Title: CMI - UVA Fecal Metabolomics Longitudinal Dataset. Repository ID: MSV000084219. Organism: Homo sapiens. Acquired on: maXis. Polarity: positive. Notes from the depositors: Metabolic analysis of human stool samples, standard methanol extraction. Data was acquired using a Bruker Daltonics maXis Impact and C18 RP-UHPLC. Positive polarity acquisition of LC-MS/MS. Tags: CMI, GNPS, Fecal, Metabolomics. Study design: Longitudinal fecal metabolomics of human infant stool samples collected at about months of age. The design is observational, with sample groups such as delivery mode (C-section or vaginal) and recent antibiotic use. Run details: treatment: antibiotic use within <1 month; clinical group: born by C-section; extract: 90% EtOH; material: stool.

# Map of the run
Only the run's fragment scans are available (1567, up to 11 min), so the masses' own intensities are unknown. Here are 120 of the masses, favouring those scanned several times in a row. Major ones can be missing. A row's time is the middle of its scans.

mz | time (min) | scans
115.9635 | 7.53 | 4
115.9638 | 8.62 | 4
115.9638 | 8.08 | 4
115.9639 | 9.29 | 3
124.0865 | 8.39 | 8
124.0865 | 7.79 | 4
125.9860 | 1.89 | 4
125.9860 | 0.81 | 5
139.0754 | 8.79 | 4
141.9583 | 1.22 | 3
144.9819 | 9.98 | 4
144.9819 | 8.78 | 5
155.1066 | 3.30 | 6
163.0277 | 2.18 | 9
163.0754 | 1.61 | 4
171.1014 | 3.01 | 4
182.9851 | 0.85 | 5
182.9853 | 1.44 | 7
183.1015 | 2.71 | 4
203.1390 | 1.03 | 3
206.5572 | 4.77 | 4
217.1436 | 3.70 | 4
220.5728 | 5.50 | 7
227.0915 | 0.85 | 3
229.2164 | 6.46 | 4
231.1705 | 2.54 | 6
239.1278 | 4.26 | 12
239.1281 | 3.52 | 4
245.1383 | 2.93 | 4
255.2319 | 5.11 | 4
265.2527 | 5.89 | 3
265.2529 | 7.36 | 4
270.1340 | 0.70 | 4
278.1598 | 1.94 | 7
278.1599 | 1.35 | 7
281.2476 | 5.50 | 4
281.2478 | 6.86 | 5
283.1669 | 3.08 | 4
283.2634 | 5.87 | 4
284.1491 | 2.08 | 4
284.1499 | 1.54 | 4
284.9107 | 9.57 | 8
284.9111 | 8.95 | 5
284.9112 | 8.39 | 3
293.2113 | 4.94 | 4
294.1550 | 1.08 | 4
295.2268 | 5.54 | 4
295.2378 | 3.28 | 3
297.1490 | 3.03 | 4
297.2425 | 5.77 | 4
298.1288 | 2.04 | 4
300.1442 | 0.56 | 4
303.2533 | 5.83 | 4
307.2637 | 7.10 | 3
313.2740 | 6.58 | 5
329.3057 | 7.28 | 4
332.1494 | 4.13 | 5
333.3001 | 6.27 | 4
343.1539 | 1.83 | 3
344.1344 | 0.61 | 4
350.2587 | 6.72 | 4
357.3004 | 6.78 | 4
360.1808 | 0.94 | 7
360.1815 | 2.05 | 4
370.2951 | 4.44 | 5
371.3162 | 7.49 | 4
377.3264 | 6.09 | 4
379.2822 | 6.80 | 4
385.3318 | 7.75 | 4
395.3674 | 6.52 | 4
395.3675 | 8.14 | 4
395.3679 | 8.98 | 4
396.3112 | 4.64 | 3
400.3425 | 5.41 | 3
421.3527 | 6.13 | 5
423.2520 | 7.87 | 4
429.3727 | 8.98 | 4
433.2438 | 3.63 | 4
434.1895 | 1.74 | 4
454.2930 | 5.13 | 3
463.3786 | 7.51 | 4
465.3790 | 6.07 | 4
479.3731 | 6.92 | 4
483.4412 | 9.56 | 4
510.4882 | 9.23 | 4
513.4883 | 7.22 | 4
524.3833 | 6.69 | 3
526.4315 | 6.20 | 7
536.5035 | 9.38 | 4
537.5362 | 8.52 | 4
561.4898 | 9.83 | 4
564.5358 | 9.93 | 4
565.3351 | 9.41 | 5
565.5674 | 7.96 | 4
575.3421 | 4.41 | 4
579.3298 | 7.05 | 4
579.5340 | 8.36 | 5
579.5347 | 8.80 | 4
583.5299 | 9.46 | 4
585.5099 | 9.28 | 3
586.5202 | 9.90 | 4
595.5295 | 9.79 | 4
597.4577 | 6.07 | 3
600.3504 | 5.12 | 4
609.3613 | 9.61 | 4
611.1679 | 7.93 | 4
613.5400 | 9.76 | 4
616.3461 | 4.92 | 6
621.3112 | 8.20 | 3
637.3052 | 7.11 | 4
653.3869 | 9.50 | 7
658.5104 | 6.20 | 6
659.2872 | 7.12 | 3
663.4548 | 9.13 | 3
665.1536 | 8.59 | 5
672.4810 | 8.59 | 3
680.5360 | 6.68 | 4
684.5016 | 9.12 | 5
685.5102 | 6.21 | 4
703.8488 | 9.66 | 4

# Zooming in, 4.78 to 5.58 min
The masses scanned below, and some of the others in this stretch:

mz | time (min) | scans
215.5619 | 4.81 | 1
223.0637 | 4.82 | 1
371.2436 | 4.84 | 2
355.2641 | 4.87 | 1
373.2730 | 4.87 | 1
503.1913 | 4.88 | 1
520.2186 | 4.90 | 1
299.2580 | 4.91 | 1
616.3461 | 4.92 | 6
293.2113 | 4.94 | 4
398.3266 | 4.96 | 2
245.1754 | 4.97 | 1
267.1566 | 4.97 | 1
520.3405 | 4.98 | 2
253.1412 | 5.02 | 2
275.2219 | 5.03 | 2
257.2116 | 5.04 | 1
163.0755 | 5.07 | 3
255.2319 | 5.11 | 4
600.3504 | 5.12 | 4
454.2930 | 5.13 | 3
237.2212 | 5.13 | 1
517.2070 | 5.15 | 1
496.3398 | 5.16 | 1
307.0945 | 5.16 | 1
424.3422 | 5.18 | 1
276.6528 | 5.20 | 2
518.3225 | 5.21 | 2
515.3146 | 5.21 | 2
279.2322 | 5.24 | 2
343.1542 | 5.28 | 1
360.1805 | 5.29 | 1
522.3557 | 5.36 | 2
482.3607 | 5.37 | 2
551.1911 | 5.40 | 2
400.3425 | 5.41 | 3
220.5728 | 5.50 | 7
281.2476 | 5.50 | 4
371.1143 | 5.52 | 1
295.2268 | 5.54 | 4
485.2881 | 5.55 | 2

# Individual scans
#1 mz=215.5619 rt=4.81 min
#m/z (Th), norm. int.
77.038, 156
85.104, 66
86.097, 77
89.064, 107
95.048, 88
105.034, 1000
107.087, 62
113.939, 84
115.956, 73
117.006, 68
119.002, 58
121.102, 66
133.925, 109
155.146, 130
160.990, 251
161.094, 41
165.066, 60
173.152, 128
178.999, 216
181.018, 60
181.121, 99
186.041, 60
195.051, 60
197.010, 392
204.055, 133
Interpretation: No formula scored well. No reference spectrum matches.

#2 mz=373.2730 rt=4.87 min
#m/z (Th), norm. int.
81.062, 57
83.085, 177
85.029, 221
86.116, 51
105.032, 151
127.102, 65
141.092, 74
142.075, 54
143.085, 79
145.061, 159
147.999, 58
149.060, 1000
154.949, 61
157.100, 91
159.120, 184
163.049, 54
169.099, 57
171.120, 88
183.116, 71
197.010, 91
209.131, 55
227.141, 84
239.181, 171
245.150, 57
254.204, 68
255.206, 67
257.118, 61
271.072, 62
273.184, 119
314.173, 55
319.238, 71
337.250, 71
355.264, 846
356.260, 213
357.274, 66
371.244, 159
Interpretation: Tentative composition C24H37O3+.
Annotated peaks: 355.264 C24H35O2+ (H2O lost); 273.184 C18H25O2+ (C6H12O lost); 183.116 C14H15+ (C10H22O3 lost); 157.100 C12H13+; 149.060 C9H9O2+; 143.085 C11H11+; 85.029 C4H5O2+; 83.085 C6H11+

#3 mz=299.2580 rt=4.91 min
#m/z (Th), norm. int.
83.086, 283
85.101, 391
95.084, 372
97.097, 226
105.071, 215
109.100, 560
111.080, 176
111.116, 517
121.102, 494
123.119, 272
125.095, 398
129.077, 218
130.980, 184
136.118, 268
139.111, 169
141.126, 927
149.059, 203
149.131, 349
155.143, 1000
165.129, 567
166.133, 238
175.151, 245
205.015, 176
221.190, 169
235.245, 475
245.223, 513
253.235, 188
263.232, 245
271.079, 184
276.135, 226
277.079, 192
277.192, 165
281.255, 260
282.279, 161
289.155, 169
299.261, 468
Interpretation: Composition C18H35O3+; not identified further.

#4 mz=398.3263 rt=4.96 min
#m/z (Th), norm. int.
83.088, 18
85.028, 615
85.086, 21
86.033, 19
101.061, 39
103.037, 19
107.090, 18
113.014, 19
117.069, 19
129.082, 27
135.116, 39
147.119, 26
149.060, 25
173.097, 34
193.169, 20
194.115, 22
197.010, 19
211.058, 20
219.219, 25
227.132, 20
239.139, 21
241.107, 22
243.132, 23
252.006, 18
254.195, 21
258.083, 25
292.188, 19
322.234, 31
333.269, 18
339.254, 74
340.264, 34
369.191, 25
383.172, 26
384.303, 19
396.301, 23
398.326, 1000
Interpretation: Composition C23H44NO4+; not identified further.
Annotated peaks: 398.326 C23H44NO4+ precursor; 149.060 C9H9O2+; 135.116 C10H15+; 85.028 C4H5O2+

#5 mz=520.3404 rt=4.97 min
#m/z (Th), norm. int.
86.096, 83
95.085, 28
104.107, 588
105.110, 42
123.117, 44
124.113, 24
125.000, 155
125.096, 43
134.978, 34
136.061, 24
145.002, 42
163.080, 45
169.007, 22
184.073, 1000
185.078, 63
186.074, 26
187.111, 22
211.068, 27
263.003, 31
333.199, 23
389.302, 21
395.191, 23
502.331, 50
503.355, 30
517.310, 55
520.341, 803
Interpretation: Level 3: LPC 18:2 | C26H50NO7P | [M+H]+.
Annotated peaks: 520.341 C26H51NO7P+ precursor; 184.073 C5H15NO4P+; 125.096 C8H13O+; 125.000 C2H6O4P+; 123.117 C9H15+; 104.107 C5H14NO+; 86.096 C5H12N+

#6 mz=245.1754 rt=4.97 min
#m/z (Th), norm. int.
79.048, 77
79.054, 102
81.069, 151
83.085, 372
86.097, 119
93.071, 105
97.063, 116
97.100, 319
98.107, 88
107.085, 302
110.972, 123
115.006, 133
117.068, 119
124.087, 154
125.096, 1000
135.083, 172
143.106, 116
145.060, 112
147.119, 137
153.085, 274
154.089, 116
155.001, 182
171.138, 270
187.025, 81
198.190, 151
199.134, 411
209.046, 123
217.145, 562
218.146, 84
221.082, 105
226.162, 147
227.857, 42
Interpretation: Losses from the precursor: C2H6O to 199.134. By mass alone: 171.138 C10H19O2+, 143.106 C8H15O2+, 83.085 C6H11+. No formula scored well. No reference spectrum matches.

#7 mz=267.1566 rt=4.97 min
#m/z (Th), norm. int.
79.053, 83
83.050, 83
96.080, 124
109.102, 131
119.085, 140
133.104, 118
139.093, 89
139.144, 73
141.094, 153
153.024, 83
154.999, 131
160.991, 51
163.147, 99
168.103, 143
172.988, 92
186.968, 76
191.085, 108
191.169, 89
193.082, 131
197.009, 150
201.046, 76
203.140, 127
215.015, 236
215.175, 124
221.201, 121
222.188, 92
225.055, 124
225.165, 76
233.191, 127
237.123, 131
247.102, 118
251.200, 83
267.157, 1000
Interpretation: Composition C13H24NaO4+; not identified further. This ion alone may not settle the call. Much of the strong signal is not assigned to this ion.

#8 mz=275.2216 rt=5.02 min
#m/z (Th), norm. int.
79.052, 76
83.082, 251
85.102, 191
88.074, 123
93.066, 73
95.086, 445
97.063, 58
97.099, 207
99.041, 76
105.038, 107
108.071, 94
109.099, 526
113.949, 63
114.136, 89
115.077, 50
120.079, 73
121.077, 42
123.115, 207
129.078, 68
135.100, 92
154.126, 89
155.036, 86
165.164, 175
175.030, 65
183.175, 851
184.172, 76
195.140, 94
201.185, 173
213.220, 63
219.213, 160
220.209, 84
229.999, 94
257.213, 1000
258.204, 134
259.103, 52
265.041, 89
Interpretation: Composition C15H31O4+; not identified further.

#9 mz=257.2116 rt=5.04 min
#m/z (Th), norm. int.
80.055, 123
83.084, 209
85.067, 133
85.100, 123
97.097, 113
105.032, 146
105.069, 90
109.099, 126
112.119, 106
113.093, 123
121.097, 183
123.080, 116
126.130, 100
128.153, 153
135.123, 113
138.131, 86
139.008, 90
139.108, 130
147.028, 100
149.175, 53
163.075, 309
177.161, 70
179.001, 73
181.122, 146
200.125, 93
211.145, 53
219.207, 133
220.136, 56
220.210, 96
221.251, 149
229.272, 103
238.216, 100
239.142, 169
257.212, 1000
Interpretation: Tentative composition C15H29O3+. This ion alone may not settle the call.

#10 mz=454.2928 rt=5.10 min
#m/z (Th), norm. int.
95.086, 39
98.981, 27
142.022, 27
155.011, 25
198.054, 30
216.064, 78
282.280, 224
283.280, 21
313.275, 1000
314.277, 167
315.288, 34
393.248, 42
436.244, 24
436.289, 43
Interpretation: Composition C21H45NO7P+; not identified further. This scan alone may not settle the call.

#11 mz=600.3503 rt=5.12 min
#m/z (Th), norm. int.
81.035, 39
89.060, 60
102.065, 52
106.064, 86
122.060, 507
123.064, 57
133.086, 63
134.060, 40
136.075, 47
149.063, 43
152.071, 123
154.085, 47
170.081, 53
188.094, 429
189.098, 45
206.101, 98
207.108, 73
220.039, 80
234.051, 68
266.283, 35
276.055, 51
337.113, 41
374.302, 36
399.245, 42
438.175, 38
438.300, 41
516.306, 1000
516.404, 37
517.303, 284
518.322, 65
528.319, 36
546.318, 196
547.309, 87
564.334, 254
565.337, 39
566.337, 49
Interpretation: Losses from the precursor: 3 H2O to 546.318. By mass alone: 133.086 C6H13O3+, 122.060 C7H8NO+, 89.060 C4H9O2+. No formula scored well. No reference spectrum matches.

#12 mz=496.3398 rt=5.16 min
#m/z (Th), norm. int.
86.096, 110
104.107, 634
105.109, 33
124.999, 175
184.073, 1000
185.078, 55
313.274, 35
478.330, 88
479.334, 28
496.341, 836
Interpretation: [M+H]+ of LPC 16:0, C24H50NO7P (rule-based lipid annotation). The spectrum gives chain length, not branching or attachment site.
Annotated peaks: 496.341 C24H51NO7P+ precursor; 478.330 C24H49NO6P+ (H2O lost); 184.073 C5H15NO4P+; 124.999 C2H6O4P+; 104.107 C5H14NO+; 86.096 C5H12N+

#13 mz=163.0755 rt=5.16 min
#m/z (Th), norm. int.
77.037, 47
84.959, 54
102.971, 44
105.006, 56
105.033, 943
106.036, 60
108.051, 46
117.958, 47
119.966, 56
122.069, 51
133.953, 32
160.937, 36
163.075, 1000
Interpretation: C10H11O2+; most likely C10H10O2 as [M+H]+. No structure assigned.
Possible structures (probability): CC(C)C(=O)c1ccc(O)c(O)c1 as [M+H-H2O]+ 13%; Benzoylacetone, CC(=O)CC(=O)c1ccccc1 as [M+H]+ 5%; 1-(7-methoxycyclohepta-1,3,4,6-tetraen-1-yl)ethanone, COC1=CC=C=CC=C1C(C)=O as [M+H]+ 3%; something else 79%
Annotated peaks: 163.075 C10H11O2+ precursor; 105.033 C7H5O+ (C3H6O lost)

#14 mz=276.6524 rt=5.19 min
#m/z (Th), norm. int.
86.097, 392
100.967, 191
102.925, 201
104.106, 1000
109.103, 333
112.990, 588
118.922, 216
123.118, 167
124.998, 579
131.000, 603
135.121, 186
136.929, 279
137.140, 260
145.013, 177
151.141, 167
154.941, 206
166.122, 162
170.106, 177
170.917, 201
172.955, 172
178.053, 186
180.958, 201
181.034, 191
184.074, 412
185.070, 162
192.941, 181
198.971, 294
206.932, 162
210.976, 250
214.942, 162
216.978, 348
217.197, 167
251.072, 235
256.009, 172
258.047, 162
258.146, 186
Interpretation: No formula scored well. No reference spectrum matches.

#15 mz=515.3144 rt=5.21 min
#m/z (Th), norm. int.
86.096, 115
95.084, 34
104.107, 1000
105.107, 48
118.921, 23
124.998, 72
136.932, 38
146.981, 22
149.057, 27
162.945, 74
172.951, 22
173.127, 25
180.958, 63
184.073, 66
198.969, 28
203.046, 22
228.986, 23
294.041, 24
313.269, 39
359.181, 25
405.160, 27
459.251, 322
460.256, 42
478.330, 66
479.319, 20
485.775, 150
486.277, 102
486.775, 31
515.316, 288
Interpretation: Losses from the precursor: C4H8 to 459.251. By mass alone: 104.107 C5H14NO+, 86.096 C5H12N+. Often a marker: 104.107 (choline); isomers are possible. No formula scored well. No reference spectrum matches.

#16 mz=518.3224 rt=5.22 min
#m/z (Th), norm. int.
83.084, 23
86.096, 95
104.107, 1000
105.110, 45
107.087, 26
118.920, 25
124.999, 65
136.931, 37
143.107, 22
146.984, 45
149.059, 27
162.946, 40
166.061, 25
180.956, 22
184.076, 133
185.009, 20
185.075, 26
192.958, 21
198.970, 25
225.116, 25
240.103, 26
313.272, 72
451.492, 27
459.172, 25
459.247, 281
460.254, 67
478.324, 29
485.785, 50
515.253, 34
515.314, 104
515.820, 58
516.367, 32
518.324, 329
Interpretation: Comes out with scan 12, and together they fit one molecule, C24H50NO7P, as [M+H]+ there and [M+Na]+ here. Tentatively the lipid LPC 16:0 (C24H50NO7P, [M+Na]+).
Annotated peaks: 518.324 C24H50NNaO7P+ precursor; 459.247 C21H41NaO7P+ (C3H9N lost); 313.272 C19H37O3+; 184.076 C12H10NO+; 146.984 C4H4O4P+; 104.107 C5H14NO+; 86.096 C5H12N+

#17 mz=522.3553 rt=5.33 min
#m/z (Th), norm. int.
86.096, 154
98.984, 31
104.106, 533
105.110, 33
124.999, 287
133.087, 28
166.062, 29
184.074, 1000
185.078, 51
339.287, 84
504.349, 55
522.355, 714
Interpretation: Level 3: LPC 18:1 | C26H52NO7P | [M+H]+.
Annotated peaks: 522.355 C26H53NO7P+ precursor; 124.999 C2H6O4P+; 104.106 C5H14NO+; 86.096 C5H12N+

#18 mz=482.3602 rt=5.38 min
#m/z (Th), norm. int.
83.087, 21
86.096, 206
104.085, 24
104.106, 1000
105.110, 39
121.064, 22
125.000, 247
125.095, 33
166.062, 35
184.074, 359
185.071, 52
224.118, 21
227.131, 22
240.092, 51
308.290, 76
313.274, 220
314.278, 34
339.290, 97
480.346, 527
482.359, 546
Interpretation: Likely the lipid LPC O-16:0 (C24H52NO6P, [M+H]+).
Annotated peaks: 482.359 C24H53NO6P+ precursor; 313.274 C19H37O3+; 125.000 C2H6O4P+; 104.106 C5H14NO+; 86.096 C5H12N+

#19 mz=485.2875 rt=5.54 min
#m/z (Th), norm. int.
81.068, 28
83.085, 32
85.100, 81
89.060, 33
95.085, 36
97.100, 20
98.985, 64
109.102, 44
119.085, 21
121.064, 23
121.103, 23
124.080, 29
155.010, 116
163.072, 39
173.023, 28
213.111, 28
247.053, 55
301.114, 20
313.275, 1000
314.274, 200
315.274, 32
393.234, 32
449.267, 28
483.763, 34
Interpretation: Tentatively the lipid LPG 16:0 (C22H45O9P, [M+H]+).

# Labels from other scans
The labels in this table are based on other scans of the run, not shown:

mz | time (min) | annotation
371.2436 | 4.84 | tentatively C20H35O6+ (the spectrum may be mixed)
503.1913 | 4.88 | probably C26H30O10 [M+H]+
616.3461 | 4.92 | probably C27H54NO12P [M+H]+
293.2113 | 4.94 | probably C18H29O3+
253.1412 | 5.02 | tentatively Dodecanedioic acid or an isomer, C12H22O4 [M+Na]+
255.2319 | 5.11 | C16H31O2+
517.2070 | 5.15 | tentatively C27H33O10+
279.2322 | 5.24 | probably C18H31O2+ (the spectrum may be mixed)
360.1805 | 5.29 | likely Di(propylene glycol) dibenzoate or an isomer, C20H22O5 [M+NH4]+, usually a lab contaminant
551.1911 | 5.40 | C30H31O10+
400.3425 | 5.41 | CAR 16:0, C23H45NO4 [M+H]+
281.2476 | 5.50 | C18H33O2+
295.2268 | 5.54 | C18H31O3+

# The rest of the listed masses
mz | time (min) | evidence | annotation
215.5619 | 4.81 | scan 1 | unknown
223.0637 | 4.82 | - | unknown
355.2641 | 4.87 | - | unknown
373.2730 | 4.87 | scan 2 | tentatively C24H37O3+
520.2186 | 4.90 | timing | probably [M+NH4]+ of the molecule that gives 503.1913 (C26H30O10)
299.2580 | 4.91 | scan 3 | probably C18H35O3+
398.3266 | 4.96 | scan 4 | C23H44NO4+
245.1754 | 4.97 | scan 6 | unknown
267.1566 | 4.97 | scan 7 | probably C13H24NaO4+ (the spectrum may be mixed)
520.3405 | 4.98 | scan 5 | LPC 18:2, C26H50NO7P [M+H]+
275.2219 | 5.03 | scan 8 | probably C15H31O4+
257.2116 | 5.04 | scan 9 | tentatively C15H29O3+
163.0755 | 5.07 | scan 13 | probably C10H10O2 [M+H]+
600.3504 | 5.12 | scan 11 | unknown
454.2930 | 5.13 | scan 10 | probably C21H45NO7P+
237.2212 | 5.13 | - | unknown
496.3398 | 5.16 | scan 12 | LPC 16:0, C24H50NO7P [M+H]+
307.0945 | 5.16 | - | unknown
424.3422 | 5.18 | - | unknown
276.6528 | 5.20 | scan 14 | unknown
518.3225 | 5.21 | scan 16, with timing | probably [M+Na]+ of the molecule that gives 496.3398 (LPC 16:0)
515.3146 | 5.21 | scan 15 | unknown
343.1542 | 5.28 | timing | probably [M+H]+ of the molecule that gives 360.1805 (likely Di(propylene glycol) dibenzoate or an isomer), usually a lab contaminant
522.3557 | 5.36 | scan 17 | LPC 18:1, C26H52NO7P [M+H]+
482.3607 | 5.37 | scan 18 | likely LPC O-16:0, C24H52NO6P [M+H]+
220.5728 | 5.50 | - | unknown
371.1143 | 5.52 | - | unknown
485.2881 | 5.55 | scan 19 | tentatively LPG 16:0, C22H45O9P [M+H]+

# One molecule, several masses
- At 4.88 min, 2 masses probably come from one molecule, C26H30O10: 503.1913 [M+H]+ and 520.2186 [M+NH4]+.
- At 5.16 min, 2 masses probably come from one molecule, LPC 16:0 (C24H50NO7P): 496.3398 [M+H]+ and 518.3225 [M+Na]+.
- At 5.29 min, 2 masses probably come from one molecule, likely Di(propylene glycol) dibenzoate or an isomer (C20H22O5), usually a lab contaminant: 360.1805 [M+NH4]+ and 343.1542 [M+H]+.